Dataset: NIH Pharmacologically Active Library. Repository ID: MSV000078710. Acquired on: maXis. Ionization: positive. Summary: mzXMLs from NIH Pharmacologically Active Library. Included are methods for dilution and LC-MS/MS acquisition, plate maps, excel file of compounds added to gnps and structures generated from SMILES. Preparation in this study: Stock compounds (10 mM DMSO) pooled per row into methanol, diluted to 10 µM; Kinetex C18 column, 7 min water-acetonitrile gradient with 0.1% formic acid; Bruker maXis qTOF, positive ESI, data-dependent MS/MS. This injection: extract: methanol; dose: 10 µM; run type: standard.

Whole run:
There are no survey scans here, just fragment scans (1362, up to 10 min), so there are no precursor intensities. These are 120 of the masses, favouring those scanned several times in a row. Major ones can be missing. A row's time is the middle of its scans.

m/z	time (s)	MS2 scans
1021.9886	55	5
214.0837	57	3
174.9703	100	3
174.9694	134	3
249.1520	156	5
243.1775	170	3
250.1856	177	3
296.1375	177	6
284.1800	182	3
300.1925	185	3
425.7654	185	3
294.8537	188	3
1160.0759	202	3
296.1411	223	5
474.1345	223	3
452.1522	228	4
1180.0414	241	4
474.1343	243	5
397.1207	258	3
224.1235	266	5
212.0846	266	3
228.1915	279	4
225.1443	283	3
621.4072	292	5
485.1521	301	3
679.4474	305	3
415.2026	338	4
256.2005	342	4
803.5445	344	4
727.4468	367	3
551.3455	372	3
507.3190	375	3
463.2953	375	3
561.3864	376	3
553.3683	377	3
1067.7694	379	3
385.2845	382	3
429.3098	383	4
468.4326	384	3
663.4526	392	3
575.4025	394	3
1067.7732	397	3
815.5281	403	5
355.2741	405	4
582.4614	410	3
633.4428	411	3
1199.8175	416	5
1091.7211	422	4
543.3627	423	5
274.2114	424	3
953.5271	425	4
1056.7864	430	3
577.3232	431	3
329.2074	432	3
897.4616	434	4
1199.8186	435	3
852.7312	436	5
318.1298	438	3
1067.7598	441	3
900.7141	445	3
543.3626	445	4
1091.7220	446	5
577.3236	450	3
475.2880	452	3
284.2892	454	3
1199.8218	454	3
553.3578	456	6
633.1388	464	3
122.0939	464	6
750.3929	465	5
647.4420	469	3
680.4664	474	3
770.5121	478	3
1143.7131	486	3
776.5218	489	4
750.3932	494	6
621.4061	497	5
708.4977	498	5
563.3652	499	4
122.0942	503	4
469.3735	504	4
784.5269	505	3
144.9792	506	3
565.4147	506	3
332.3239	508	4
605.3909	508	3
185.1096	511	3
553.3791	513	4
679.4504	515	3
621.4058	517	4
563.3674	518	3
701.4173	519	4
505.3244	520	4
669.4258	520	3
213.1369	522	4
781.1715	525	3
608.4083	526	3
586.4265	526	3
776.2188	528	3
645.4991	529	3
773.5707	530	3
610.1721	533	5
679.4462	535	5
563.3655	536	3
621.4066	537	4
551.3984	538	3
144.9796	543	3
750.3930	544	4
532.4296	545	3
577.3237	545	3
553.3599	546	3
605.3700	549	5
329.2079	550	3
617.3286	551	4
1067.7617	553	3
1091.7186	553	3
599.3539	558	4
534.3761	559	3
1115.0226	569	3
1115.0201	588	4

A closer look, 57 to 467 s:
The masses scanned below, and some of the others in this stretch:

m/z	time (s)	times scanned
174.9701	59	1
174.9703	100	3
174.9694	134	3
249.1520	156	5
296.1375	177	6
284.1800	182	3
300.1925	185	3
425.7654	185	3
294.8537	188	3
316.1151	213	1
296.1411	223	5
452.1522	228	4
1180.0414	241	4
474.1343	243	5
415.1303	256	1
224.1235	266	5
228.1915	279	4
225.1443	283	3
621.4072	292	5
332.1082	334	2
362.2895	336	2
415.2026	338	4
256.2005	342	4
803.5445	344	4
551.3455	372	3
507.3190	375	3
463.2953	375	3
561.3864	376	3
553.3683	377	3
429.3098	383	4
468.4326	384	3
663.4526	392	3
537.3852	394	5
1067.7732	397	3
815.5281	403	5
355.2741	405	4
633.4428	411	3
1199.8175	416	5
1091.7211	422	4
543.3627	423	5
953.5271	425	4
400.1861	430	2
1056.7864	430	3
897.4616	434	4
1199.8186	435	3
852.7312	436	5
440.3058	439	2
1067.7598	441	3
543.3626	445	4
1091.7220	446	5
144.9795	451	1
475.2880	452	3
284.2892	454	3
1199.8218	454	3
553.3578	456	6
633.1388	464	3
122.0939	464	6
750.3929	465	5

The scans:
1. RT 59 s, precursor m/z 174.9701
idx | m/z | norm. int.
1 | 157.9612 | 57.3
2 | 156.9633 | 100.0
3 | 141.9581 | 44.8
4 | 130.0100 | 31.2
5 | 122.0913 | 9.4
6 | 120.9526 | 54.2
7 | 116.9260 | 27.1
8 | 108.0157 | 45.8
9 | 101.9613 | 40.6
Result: Likely inorganic or metal-containing ion. A better scan would help confirm this. (p = 0.72)

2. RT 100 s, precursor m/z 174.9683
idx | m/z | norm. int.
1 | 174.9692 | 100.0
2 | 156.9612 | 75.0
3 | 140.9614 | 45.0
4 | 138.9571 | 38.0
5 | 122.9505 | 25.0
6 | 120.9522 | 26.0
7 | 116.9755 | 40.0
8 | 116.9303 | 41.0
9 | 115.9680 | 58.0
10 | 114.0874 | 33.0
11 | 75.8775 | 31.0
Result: Likely inorganic or metal-containing ion. A better scan would help confirm this. (p = 0.70)

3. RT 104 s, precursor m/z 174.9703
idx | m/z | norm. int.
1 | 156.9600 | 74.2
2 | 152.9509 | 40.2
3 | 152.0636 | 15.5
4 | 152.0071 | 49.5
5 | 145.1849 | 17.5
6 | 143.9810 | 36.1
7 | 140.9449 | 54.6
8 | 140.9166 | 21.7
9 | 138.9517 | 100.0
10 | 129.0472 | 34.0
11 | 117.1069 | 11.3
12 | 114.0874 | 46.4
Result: Likely inorganic or metal-containing ion. A better scan would help confirm this. (p = 0.72)

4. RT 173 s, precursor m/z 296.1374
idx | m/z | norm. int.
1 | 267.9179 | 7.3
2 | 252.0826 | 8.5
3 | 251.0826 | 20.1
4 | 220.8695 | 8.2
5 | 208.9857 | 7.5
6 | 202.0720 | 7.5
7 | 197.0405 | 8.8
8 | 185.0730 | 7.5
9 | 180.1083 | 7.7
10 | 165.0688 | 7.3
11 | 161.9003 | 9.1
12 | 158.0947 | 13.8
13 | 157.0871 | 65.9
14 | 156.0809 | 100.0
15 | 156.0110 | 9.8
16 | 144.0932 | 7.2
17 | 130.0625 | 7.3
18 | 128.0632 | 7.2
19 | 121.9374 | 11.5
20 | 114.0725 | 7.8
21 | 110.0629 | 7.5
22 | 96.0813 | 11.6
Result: Best ion formula, uncertain: C17H18N3O2+. (p = 0.53).
Peaks:
m/z 96.0813 C6H10N+
m/z 130.0625 C4H8N3O2+
m/z 156.0809 C11H10N+
m/z 158.0947 C11H12N+
m/z 165.0688 C13H9+
m/z 251.0826 C15H11N2O2+

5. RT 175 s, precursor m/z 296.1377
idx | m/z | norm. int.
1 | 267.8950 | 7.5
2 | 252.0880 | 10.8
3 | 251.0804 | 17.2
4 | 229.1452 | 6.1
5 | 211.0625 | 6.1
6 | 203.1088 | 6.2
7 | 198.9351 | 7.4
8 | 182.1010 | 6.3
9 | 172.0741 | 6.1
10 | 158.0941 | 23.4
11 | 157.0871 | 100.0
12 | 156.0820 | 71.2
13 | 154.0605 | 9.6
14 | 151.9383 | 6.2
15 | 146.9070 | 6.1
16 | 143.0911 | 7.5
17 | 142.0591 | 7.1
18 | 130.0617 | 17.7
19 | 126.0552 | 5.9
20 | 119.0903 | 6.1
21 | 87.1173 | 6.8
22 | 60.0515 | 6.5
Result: Best ion formula, uncertain: C17H18N3O2+. (p = 0.55).
Peaks:
m/z 126.0552 C6H8NO2+
m/z 130.0617 C4H8N3O2+
m/z 142.0591 C5H8N3O2+
m/z 154.0605 C6H8N3O2+
m/z 156.0820 C11H10N+
m/z 158.0941 C11H12N+
m/z 172.0741 C11H10NO+
m/z 251.0804 C15H11N2O2+

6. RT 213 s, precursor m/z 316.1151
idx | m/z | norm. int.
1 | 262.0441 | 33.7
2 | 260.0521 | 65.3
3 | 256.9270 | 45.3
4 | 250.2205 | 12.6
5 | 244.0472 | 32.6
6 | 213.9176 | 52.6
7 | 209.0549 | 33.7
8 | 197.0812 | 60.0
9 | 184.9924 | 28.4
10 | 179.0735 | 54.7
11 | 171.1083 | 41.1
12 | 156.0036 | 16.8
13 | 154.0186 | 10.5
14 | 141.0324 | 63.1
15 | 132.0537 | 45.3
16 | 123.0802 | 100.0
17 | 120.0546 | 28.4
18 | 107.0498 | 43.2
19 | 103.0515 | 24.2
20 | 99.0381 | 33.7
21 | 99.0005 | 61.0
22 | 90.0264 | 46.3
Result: Best ion formula, uncertain: C19H19NNaS+. This ion alone may not settle the call. Some main peaks are unassigned, so the spectrum may be mixed.

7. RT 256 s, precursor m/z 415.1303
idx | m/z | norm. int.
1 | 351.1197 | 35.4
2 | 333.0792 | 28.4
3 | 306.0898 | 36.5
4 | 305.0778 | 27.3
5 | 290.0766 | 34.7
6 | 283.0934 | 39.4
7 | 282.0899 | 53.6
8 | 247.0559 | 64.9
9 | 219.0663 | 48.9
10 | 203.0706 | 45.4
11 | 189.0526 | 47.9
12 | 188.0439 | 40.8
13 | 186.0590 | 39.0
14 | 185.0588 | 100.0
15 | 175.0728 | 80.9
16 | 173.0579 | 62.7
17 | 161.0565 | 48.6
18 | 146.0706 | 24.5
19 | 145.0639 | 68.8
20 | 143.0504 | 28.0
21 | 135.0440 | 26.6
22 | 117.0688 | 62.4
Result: Best ion formula, uncertain: C22H20F4NaO2+. This ion alone may not settle the call. (p = 0.67).
Peaks:
m/z 135.0440 C8H7O2+
m/z 351.1197 C20H18F2NaO2+

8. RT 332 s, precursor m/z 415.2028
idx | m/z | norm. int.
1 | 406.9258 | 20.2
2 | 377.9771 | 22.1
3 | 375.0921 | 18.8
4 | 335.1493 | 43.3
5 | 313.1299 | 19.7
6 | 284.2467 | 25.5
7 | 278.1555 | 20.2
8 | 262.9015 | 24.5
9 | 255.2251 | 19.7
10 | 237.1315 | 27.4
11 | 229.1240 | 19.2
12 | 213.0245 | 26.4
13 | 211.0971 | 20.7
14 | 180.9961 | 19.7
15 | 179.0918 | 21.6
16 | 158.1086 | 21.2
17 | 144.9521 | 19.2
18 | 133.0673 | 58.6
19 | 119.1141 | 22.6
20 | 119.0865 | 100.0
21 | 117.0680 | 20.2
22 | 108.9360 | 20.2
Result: Best ion formula, uncertain: C26H27N2O3+. A better scan would help confirm this. (p = 0.75).
Peaks:
m/z 117.0680 C9H9+
m/z 119.0865 C9H11+
m/z 229.1240 C15H17O2+
m/z 278.1555 C19H20NO+
m/z 313.1299 C21H17N2O+

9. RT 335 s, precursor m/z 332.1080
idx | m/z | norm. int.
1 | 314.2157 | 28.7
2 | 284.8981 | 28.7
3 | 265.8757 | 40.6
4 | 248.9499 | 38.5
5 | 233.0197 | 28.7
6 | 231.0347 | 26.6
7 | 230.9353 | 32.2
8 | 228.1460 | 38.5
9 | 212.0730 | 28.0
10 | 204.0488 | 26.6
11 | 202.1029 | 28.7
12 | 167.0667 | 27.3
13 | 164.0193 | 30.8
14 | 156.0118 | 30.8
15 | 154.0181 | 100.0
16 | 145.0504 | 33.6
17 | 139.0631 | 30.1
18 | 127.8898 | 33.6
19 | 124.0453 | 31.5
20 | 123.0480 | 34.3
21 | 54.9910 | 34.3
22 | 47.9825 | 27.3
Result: Best ion formula, uncertain: C18H19ClNO3+. A better scan would help confirm this. Some main peaks are unassigned, so the spectrum may be mixed.

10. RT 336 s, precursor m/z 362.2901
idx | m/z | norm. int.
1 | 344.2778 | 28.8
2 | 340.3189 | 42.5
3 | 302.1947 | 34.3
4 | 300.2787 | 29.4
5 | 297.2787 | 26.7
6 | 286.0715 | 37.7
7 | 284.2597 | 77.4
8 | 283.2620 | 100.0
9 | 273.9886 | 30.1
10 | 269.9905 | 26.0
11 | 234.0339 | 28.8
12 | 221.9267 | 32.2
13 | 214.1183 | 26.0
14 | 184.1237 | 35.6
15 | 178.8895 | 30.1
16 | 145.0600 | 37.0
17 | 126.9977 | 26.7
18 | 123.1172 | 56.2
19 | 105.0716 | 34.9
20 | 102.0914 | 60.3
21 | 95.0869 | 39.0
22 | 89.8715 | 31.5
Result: Best ion formula, uncertain: C19H40NO5+. Some main peaks are unassigned, so the spectrum may be mixed.

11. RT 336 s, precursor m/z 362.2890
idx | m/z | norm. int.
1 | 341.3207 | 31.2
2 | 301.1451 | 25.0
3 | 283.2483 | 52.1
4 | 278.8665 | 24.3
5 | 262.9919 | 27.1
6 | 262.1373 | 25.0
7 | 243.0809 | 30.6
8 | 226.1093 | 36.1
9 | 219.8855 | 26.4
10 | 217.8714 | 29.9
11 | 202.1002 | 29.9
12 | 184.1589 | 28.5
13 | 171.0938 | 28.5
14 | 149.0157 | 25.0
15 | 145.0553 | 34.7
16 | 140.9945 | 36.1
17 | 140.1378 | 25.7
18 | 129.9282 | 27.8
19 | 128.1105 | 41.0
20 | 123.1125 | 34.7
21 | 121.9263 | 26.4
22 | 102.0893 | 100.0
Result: Best ion formula, uncertain: C19H40NO5+. A better scan would help confirm this. Some main peaks are unassigned, so the spectrum may be mixed.

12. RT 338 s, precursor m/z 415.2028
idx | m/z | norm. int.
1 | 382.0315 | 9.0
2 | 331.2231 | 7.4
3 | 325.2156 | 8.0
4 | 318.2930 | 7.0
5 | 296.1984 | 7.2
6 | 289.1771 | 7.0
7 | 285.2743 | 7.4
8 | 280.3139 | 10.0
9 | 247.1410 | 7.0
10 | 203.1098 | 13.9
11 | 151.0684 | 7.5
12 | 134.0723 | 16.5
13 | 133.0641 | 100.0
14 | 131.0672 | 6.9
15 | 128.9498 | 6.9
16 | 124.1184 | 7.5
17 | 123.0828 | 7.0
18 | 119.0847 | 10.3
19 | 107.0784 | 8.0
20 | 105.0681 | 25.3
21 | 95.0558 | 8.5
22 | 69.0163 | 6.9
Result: Best ion formula, uncertain: C26H27N2O3+. A better scan would help confirm this. (p = 0.75).
Peaks:
m/z 105.0681 C8H9+
m/z 119.0847 C9H11+
m/z 133.0641 C9H9O+
m/z 247.1410 C14H19N2O2+

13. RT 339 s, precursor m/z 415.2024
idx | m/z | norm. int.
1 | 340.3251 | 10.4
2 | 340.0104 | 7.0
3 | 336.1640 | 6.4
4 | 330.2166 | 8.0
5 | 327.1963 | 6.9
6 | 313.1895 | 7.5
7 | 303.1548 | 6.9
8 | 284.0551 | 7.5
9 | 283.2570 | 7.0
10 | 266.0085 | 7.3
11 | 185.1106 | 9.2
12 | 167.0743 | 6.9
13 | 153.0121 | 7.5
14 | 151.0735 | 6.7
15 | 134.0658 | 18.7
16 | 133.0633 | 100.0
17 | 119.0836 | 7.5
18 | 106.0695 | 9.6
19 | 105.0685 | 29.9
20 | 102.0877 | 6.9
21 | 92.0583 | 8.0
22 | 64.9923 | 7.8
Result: Best ion formula, uncertain: C26H27N2O3+. A better scan would help confirm this. (p = 0.75).
Peaks:
m/z 105.0685 C8H9+
m/z 119.0836 C9H11+
m/z 133.0633 C9H9O+
m/z 151.0735 C9H11O2+

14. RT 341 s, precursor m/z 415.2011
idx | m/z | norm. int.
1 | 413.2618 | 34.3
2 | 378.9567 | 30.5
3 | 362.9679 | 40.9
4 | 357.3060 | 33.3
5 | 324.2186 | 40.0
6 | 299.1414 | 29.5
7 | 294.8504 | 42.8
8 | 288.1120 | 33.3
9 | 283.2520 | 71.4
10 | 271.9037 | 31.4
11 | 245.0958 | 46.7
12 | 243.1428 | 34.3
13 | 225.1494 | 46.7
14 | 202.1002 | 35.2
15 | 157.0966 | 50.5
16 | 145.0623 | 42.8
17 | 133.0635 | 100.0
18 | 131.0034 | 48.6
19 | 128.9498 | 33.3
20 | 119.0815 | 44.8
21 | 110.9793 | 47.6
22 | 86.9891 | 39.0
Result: Best ion formula, uncertain: C26H27N2O3+. A better scan would help confirm this. Some main peaks are unassigned, so the spectrum may be mixed.

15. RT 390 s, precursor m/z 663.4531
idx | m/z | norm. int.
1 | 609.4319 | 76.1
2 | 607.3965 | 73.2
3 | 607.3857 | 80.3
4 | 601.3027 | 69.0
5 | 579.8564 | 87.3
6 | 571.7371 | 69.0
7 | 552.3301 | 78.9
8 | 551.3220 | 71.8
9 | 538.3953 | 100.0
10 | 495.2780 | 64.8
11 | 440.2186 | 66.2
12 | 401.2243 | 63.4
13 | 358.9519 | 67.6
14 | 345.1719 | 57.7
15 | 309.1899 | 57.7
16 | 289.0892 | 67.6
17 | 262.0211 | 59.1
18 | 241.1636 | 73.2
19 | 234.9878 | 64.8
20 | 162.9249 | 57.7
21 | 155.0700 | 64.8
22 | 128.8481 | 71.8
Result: The ion is C42H64O4P+. A better scan would help confirm this.

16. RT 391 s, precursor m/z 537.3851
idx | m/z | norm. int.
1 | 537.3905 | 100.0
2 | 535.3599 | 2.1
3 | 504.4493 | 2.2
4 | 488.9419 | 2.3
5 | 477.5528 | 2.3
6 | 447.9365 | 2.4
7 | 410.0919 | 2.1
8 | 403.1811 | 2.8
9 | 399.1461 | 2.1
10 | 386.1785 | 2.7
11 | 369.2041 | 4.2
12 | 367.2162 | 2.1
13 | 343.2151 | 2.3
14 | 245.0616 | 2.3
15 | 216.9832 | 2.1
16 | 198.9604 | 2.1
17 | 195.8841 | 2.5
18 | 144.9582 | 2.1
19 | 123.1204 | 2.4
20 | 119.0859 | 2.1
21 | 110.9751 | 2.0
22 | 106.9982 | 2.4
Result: Best ion formula, uncertain: C35H54O2P+.

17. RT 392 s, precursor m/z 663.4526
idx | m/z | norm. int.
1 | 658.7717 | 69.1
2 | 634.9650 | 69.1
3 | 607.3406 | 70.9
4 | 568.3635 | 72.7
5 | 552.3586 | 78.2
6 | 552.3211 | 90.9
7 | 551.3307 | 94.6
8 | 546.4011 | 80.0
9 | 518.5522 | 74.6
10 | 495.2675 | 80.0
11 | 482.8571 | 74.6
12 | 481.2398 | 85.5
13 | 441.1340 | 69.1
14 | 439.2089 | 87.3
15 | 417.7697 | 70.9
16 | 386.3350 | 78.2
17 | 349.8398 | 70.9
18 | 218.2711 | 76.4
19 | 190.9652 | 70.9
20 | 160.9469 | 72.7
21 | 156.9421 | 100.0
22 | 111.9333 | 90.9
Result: The ion is C42H64O4P+. A better scan would help confirm this.

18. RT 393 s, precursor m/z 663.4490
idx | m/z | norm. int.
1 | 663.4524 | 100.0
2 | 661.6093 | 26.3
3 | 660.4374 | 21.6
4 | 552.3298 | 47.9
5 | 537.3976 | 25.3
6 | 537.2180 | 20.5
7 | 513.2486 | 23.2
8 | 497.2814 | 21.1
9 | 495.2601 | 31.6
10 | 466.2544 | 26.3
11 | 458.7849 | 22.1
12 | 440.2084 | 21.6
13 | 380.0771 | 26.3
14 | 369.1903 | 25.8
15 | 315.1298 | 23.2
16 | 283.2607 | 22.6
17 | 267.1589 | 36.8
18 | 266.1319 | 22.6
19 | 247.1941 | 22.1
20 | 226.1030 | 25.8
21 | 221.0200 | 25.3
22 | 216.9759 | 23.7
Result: Best ion formula, uncertain: C42H64O4P+. A better scan would help confirm this. Some main peaks are unassigned, so the spectrum may be mixed.

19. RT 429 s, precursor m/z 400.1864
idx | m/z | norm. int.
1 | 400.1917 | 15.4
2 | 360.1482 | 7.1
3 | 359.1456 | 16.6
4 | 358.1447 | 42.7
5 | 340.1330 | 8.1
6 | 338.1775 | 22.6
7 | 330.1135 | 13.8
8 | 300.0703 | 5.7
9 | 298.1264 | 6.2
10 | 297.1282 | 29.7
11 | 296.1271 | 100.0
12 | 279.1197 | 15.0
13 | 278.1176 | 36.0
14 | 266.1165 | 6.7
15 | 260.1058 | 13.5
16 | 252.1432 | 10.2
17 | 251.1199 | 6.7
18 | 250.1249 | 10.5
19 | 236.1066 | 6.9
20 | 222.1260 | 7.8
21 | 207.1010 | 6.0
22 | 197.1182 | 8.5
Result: Likely metal adduct ion. (p = 0.59)

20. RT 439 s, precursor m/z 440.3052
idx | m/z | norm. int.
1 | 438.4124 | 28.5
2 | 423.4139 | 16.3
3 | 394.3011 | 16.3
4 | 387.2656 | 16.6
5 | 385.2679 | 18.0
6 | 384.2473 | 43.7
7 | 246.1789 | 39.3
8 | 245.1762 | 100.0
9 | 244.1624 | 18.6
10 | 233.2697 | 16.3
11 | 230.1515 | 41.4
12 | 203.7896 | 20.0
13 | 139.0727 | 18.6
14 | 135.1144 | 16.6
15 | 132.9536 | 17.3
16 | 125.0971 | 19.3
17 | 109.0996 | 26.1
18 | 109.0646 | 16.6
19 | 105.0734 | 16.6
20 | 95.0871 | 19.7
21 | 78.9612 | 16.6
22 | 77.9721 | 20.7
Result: Best ion formula, uncertain: C24H42NO6+. The call may need more than this one scan. Some main peaks are unassigned, so the spectrum may be mixed.

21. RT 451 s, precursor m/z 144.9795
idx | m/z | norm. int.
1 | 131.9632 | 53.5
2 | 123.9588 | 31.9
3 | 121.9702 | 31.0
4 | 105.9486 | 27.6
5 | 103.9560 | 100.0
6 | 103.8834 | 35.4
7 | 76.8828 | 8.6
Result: Likely inorganic or metal-containing ion. (p = 0.80)

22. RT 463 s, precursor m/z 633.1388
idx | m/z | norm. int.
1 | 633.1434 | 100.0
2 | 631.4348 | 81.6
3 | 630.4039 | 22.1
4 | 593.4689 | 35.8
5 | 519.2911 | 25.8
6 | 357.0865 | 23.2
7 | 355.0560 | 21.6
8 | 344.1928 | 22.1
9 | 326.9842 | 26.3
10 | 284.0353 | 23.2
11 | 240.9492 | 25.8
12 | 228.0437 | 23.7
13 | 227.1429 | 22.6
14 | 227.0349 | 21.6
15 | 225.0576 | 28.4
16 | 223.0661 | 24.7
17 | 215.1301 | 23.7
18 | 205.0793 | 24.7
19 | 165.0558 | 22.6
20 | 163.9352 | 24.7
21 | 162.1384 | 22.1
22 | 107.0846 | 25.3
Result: Best ion formula, uncertain: C27H30NaO16+. This ion alone may not settle the call.

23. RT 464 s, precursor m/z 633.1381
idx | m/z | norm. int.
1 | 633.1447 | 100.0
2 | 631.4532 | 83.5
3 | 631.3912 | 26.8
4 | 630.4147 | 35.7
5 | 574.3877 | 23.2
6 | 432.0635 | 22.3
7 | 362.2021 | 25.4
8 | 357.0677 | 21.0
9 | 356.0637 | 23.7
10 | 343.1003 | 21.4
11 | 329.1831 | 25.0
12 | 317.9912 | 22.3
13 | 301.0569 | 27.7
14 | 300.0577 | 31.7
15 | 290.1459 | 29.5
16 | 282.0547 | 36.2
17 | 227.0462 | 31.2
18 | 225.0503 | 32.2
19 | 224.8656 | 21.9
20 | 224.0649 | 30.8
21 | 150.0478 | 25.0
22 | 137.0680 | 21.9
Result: Best ion formula, uncertain: C27H30NaO16+. This ion alone may not settle the call. (p = 0.75).
Peaks:
m/z 225.0503 C12H10NaO3+
m/z 301.0569 C12H13O9+
m/z 357.0677 C11H17O13+
m/z 633.1447 C27H30NaO16+ (precursor)

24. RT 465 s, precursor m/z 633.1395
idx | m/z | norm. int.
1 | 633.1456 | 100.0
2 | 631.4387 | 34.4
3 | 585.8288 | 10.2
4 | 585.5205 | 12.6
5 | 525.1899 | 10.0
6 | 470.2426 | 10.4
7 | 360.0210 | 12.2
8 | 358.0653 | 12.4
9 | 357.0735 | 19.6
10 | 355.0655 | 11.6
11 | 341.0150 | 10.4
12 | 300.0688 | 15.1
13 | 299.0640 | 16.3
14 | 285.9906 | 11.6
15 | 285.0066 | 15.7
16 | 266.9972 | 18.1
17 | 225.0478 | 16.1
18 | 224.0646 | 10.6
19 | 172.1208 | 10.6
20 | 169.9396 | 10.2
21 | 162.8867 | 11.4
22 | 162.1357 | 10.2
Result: Best ion formula, uncertain: C27H30NaO16+.

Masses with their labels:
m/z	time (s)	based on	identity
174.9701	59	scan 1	probably an inorganic or metal-containing ion
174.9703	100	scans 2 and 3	probably an inorganic or metal-containing ion
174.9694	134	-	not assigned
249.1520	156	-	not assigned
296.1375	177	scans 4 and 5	tentatively C17H18N3O2+
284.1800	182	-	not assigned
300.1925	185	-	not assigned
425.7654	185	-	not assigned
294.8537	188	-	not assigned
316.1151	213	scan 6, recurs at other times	tentatively C19H19NNaS+ (the spectrum may be mixed) (perhaps background, or a peak's tail)
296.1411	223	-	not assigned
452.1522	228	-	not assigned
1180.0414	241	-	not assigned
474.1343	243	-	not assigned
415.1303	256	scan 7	tentatively C22H20F4NaO2+
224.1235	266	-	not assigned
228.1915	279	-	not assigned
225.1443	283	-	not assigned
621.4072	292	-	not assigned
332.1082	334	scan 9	tentatively C18H19ClNO3+ (the spectrum may be mixed)
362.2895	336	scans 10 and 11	tentatively C19H40NO5+ (the spectrum may be mixed)
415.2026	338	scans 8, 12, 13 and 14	tentatively C26H27N2O3+
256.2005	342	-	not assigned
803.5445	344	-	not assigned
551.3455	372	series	likely a PEG-type polymer or detergent, in a series with steps of C2H4O
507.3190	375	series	likely a PEG-type polymer or detergent, in a series with steps of C2H4O
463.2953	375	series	likely a PEG-type polymer or detergent, in a series with steps of C2H4O
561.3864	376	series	likely a PEG-type polymer or detergent, in a series with steps of C2H4O
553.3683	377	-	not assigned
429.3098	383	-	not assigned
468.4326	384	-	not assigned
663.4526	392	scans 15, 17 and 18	probably C42H64O4P+
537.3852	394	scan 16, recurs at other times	tentatively C35H54O2P+ (perhaps background, or a peak's tail)
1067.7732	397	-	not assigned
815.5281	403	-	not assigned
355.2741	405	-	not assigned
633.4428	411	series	likely a PEG-type polymer or detergent, in a series with steps of C2H4O
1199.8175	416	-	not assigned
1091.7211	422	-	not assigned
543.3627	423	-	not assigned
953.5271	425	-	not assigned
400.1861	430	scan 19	probably a metal adduct ion
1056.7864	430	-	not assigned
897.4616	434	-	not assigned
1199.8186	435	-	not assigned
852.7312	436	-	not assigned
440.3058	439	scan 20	tentatively C24H42NO6+ (the spectrum may be mixed)
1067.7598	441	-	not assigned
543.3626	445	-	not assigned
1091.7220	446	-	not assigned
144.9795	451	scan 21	probably an inorganic or metal-containing ion
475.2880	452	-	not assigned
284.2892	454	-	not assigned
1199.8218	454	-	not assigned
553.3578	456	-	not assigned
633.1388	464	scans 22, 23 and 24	tentatively C27H30NaO16+
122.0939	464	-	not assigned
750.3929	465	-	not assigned